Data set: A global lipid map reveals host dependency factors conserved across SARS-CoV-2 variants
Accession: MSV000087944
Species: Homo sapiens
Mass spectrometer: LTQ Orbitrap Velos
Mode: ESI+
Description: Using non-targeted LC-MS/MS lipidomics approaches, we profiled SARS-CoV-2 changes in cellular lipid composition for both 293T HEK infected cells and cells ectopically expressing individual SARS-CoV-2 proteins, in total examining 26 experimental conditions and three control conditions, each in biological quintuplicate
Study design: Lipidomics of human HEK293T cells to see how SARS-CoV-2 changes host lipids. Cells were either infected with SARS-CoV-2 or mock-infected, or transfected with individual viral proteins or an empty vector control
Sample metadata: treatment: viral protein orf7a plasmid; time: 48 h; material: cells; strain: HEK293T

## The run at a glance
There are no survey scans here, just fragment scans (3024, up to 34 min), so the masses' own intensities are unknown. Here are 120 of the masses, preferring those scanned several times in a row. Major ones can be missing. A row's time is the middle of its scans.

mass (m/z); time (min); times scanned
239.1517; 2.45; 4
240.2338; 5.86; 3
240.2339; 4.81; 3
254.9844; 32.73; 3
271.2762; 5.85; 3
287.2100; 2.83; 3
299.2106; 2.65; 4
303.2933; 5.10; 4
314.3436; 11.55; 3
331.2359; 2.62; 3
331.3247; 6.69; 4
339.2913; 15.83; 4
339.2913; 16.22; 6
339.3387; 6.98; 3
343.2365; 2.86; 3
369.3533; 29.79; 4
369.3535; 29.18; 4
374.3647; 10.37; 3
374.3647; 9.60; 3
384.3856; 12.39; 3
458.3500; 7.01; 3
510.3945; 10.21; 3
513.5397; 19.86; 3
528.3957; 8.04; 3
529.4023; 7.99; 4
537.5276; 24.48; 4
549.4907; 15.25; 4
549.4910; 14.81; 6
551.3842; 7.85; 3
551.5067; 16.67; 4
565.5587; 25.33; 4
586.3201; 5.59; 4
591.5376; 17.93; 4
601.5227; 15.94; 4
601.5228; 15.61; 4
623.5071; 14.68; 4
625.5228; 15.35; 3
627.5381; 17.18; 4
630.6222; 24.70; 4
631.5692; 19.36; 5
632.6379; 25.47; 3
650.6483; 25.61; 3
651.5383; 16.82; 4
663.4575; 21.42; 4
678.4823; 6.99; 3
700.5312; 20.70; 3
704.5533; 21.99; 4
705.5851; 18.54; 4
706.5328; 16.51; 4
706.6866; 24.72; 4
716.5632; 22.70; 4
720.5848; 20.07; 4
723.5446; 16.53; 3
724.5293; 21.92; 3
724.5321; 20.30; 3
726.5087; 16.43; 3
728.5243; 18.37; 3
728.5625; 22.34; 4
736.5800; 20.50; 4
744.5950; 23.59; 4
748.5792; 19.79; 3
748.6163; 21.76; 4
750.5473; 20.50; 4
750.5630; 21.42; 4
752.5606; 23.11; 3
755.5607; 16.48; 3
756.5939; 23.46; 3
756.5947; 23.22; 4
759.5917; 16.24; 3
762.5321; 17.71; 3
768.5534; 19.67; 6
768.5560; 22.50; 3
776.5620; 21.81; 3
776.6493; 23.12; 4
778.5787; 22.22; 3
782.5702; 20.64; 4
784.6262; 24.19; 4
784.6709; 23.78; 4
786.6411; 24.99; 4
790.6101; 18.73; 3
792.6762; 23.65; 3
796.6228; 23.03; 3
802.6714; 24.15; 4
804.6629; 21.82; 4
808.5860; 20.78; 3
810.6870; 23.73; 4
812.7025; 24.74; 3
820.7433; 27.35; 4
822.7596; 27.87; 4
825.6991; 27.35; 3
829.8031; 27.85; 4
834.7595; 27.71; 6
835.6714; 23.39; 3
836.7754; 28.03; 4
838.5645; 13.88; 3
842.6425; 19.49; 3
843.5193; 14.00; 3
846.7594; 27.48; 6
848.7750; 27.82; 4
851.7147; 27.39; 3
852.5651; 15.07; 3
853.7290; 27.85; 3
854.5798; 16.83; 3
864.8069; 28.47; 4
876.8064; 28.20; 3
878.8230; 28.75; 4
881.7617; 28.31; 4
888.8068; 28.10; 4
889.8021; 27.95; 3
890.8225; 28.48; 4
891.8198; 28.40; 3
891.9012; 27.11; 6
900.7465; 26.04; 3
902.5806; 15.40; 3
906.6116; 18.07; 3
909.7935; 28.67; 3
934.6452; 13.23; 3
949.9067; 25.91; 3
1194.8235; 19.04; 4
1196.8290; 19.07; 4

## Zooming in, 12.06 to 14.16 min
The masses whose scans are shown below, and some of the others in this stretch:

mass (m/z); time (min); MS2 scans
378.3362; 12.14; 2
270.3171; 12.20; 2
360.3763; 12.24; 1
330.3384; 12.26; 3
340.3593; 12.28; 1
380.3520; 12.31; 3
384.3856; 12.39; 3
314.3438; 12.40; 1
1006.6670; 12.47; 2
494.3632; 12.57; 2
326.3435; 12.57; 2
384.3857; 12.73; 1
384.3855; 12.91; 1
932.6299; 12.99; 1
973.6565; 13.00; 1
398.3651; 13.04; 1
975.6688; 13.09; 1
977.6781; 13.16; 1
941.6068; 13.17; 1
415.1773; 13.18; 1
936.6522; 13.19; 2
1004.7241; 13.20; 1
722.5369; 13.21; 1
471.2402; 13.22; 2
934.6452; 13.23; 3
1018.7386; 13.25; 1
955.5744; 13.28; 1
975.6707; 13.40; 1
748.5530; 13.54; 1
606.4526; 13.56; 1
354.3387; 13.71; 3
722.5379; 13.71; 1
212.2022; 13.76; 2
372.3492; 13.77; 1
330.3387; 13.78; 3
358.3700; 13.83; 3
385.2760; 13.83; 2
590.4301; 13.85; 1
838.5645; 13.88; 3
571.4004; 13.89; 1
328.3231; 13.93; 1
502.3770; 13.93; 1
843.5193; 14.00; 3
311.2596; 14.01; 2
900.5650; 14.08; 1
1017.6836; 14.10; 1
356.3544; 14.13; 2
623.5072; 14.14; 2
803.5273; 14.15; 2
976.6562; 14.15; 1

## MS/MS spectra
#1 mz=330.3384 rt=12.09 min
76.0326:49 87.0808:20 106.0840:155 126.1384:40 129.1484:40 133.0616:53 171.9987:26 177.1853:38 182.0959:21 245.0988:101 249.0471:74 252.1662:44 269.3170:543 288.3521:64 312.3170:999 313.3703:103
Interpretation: Tentative composition C20H44NO2+. Much of the strong signal is not assigned to this ion.

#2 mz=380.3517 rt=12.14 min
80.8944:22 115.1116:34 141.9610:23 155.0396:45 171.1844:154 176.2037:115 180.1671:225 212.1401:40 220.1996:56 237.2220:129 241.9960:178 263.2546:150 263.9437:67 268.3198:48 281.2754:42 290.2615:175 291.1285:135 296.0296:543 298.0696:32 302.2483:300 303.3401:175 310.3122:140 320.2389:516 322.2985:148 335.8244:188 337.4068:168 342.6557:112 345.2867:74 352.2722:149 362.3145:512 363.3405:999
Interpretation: Ion formula C22H47NNaO2+; adduct and structure open. Another ion of the same compound would help confirm this. Much of the strong signal is not assigned to this ion.

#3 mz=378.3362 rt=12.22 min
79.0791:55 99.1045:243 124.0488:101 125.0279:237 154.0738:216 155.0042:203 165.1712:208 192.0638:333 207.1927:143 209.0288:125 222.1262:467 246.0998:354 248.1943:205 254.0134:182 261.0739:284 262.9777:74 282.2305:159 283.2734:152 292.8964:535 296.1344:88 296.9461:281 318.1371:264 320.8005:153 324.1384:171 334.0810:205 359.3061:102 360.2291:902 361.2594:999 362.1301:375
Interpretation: Ion formula C22H45NNaO2+; adduct and structure open. Another ion of the same compound would help confirm this. Much of the strong signal is not assigned to this ion.

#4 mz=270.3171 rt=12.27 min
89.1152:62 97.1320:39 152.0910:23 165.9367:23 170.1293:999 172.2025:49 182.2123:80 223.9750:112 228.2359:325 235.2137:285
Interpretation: Ion formula C18H40N+; adduct and structure open. Much of the strong signal is not assigned to this ion.

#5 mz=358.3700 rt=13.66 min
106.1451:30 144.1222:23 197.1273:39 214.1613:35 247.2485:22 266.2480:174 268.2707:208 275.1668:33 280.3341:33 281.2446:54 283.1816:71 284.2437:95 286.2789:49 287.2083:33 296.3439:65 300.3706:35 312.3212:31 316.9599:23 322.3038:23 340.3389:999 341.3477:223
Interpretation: Tentative composition C22H48NO2+.

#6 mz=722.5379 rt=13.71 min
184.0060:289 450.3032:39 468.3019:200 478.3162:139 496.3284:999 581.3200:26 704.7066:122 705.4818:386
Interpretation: Tentative composition C38H77NO9P+. This scan alone may not settle the call. Much of the strong signal is not assigned to this ion.

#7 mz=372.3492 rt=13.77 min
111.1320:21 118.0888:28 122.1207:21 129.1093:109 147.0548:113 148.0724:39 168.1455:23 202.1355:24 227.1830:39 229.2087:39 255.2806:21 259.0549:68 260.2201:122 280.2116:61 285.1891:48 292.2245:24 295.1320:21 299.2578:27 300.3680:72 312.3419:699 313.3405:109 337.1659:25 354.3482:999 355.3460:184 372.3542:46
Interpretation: Tentative composition C22H46NO3+. Much of the strong signal is not assigned to this ion.

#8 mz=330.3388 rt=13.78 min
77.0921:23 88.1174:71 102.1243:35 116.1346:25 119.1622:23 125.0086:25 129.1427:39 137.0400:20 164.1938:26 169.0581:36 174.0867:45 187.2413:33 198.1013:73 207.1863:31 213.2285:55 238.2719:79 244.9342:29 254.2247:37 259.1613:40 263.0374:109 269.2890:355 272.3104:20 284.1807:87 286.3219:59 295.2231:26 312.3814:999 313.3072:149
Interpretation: Tentative composition C20H44NO2+. Much of the strong signal is not assigned to this ion.

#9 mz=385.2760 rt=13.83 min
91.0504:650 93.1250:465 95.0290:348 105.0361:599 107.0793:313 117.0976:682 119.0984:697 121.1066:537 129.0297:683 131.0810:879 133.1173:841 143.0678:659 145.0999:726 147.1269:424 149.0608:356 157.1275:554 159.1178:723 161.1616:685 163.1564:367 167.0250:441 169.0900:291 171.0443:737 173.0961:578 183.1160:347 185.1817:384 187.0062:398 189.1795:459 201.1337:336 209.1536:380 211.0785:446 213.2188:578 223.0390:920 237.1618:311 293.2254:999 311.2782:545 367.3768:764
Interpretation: Tentative composition C25H37O3+. Much of the strong signal is not assigned to this ion.

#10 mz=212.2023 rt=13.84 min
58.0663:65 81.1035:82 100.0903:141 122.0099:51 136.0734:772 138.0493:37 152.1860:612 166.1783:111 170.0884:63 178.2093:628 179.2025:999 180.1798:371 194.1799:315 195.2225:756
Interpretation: Tentative composition C13H26NO+. This scan alone may not settle the call. Much of the strong signal is not assigned to this ion.

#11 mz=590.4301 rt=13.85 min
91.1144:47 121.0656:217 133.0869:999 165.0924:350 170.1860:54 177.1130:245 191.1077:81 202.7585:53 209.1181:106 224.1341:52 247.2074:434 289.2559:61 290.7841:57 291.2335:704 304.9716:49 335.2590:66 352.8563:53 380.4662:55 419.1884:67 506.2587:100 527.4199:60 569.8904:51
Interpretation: Tentatively CCCCCCCCCc1ccc(OCCOCCOCCOCCOCCOCCOCCOCCO)cc1 or a related isomer (C31H56O9, [M+NH4]+). (p = 0.52).
Fragment ions: 121.0656 C8H9O+; 165.0924 C10H13O2+; 191.1077 C12H15O2+; 209.1181 C12H17O3+; 247.2074 C17H27O+; 291.2335 C19H31O2+
Candidates for C31H56O9 [M+NH4]+, with the chance of each: 0.33 CCCCCCCCCc1ccc(OCCOCCOCCOCCOCCOCCOCCOCCO)cc1; 0.04 CCC(C)CCC(CC)c1ccc(OCCOCCOCCOCCOCCOCCOCCOCCO)cc1; 0.04 CCCCCCC(C)(C)c1ccc(OCCOCCOCCOCCOCCOCCOCCOCCO)cc1; 0.03 CCCCC(CCCC)c1ccc(OCCOCCOCCOCCOCCOCCOCCOCCO)cc1; 0.56 not listed

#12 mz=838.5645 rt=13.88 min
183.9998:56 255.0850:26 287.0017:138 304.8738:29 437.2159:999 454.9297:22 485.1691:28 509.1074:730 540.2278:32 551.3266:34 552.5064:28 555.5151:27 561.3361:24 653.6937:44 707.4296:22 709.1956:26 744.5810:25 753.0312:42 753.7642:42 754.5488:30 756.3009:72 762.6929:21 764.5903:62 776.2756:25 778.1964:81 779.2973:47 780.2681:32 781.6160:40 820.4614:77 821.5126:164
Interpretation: Tentative composition C46H81NO10P+.

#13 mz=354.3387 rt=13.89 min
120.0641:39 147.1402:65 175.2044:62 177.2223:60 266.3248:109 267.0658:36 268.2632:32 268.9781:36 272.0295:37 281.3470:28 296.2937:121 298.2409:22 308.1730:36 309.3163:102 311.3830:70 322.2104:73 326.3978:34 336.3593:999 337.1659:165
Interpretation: Tentative composition C22H44NO2+. Much of the strong signal is not assigned to this ion.

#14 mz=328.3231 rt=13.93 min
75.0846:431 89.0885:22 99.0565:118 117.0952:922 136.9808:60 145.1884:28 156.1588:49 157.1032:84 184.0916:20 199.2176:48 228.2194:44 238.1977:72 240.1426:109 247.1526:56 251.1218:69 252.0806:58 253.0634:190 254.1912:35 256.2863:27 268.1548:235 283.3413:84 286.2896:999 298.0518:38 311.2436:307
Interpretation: Ion formula C20H42NO2+; adduct and structure open. Much of the strong signal is not assigned to this ion.

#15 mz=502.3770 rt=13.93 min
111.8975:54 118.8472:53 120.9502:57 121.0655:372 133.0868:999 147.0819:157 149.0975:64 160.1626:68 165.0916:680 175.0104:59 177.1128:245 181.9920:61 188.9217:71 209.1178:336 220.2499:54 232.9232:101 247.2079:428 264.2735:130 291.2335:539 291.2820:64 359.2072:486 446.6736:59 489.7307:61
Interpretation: Tentatively CCCCCCCCCc1ccc(OCCOCCOCCOCCOCCOCCO)cc1 or a related isomer (C27H48O7, [M+NH4]+). (p = 0.51). Class: Benzene and substituted derivatives.
Fragment ions: 121.0655 C8H9O+; 147.0819 C10H11O+; 149.0975 C10H13O+; 165.0916 C10H13O2+; 209.1178 C12H17O3+; 247.2079 C17H27O+
Candidates for C27H48O7 [M+NH4]+, with the chance of each: 0.37 CCCCCCCCCc1ccc(OCCOCCOCCOCCOCCOCCO)cc1; 0.29 CCCCCCC(C)(C)c1ccc(OCCOCCOCCOCCOCCOCCO)cc1; 0.04 CCC(C)CCC(CC)c1ccc(OCCOCCOCCOCCOCCOCCO)cc1; 0.30 not listed

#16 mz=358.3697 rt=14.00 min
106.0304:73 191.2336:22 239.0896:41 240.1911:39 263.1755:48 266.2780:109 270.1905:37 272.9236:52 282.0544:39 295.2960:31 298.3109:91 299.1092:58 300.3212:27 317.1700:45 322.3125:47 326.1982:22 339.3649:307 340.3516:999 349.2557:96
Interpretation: Tentative composition C22H48NO2+.

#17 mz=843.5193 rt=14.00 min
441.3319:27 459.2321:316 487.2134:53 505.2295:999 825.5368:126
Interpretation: Ion formula C46H77NaO10P+; adduct and structure open. This scan alone may not settle the call.

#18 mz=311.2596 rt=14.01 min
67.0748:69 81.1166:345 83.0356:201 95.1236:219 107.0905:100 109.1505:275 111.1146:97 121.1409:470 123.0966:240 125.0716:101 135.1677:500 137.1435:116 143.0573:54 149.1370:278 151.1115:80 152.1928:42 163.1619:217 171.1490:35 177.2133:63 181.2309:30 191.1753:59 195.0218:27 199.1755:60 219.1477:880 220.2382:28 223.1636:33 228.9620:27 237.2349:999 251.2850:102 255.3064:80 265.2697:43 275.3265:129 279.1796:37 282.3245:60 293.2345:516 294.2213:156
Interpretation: Ion formula C19H35O3+; adduct and structure open. This scan alone may not settle the call. Much of the strong signal is not assigned to this ion.

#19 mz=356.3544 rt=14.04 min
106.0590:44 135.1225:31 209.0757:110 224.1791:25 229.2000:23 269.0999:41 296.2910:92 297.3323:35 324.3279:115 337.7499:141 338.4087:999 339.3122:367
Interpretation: Ion formula C22H46NO2+; adduct and structure open. Much of the strong signal is not assigned to this ion.

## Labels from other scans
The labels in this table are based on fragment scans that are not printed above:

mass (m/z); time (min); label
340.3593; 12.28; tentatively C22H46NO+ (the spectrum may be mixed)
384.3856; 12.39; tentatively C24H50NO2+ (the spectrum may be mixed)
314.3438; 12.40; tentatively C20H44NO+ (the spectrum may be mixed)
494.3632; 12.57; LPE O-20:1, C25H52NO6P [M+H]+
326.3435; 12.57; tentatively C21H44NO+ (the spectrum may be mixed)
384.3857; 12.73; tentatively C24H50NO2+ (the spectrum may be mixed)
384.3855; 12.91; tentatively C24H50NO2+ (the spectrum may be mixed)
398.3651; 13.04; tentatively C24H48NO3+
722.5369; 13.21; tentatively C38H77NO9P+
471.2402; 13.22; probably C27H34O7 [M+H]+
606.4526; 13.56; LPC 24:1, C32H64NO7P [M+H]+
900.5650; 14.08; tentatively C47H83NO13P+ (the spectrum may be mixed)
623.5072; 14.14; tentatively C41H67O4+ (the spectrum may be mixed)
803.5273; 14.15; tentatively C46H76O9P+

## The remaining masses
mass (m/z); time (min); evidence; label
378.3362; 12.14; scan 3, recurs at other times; probably C22H45NNaO2+ (the spectrum may be mixed) (perhaps background, or a peak's tail)
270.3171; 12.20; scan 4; probably C18H40N+ (the spectrum may be mixed)
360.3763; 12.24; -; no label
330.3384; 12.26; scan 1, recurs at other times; tentatively C20H44NO2+ (the spectrum may be mixed) (perhaps background, or a peak's tail)
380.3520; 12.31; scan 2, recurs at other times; probably C22H47NNaO2+ (the spectrum may be mixed) (perhaps background, or a peak's tail)
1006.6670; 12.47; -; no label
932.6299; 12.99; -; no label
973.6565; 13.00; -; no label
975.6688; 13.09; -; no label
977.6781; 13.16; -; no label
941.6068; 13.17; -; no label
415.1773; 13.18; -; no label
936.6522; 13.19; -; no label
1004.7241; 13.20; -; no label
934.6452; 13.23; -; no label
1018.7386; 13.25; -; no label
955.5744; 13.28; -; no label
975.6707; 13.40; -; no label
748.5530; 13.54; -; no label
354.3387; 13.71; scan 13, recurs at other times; tentatively C22H44NO2+ (the spectrum may be mixed) (perhaps background, or a peak's tail)
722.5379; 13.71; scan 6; tentatively C38H77NO9P+ (the spectrum may be mixed)
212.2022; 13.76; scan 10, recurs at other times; tentatively C13H26NO+ (the spectrum may be mixed) (perhaps background, or a peak's tail)
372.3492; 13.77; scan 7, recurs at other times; tentatively C22H46NO3+ (the spectrum may be mixed) (perhaps background, or a peak's tail)
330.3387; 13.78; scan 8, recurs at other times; tentatively C20H44NO2+ (the spectrum may be mixed) (perhaps background, or a peak's tail)
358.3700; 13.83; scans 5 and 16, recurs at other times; tentatively C22H48NO2+ (perhaps background, or a peak's tail)
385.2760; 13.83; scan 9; tentatively C25H37O3+ (the spectrum may be mixed)
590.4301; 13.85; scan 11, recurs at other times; tentatively CCCCCCCCCc1ccc(OCCOCCOCCOCCOCCOCCOCCOCCO)cc1 or an isomer, C31H56O9 [M+NH4]+, usually a lab contaminant (perhaps background, or a peak's tail)
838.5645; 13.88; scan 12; tentatively C46H81NO10P+
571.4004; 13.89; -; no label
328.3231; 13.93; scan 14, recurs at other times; probably C20H42NO2+ (the spectrum may be mixed) (perhaps background, or a peak's tail)
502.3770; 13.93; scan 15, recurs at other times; tentatively CCCCCCCCCc1ccc(OCCOCCOCCOCCOCCOCCO)cc1 or an isomer, C27H48O7 [M+NH4]+, usually a lab contaminant (perhaps background, or a peak's tail)
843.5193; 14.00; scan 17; probably C46H77NaO10P+
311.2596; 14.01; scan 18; probably C19H35O3+ (the spectrum may be mixed)
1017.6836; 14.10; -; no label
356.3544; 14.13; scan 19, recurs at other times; probably C22H46NO2+ (the spectrum may be mixed) (perhaps background, or a peak's tail)
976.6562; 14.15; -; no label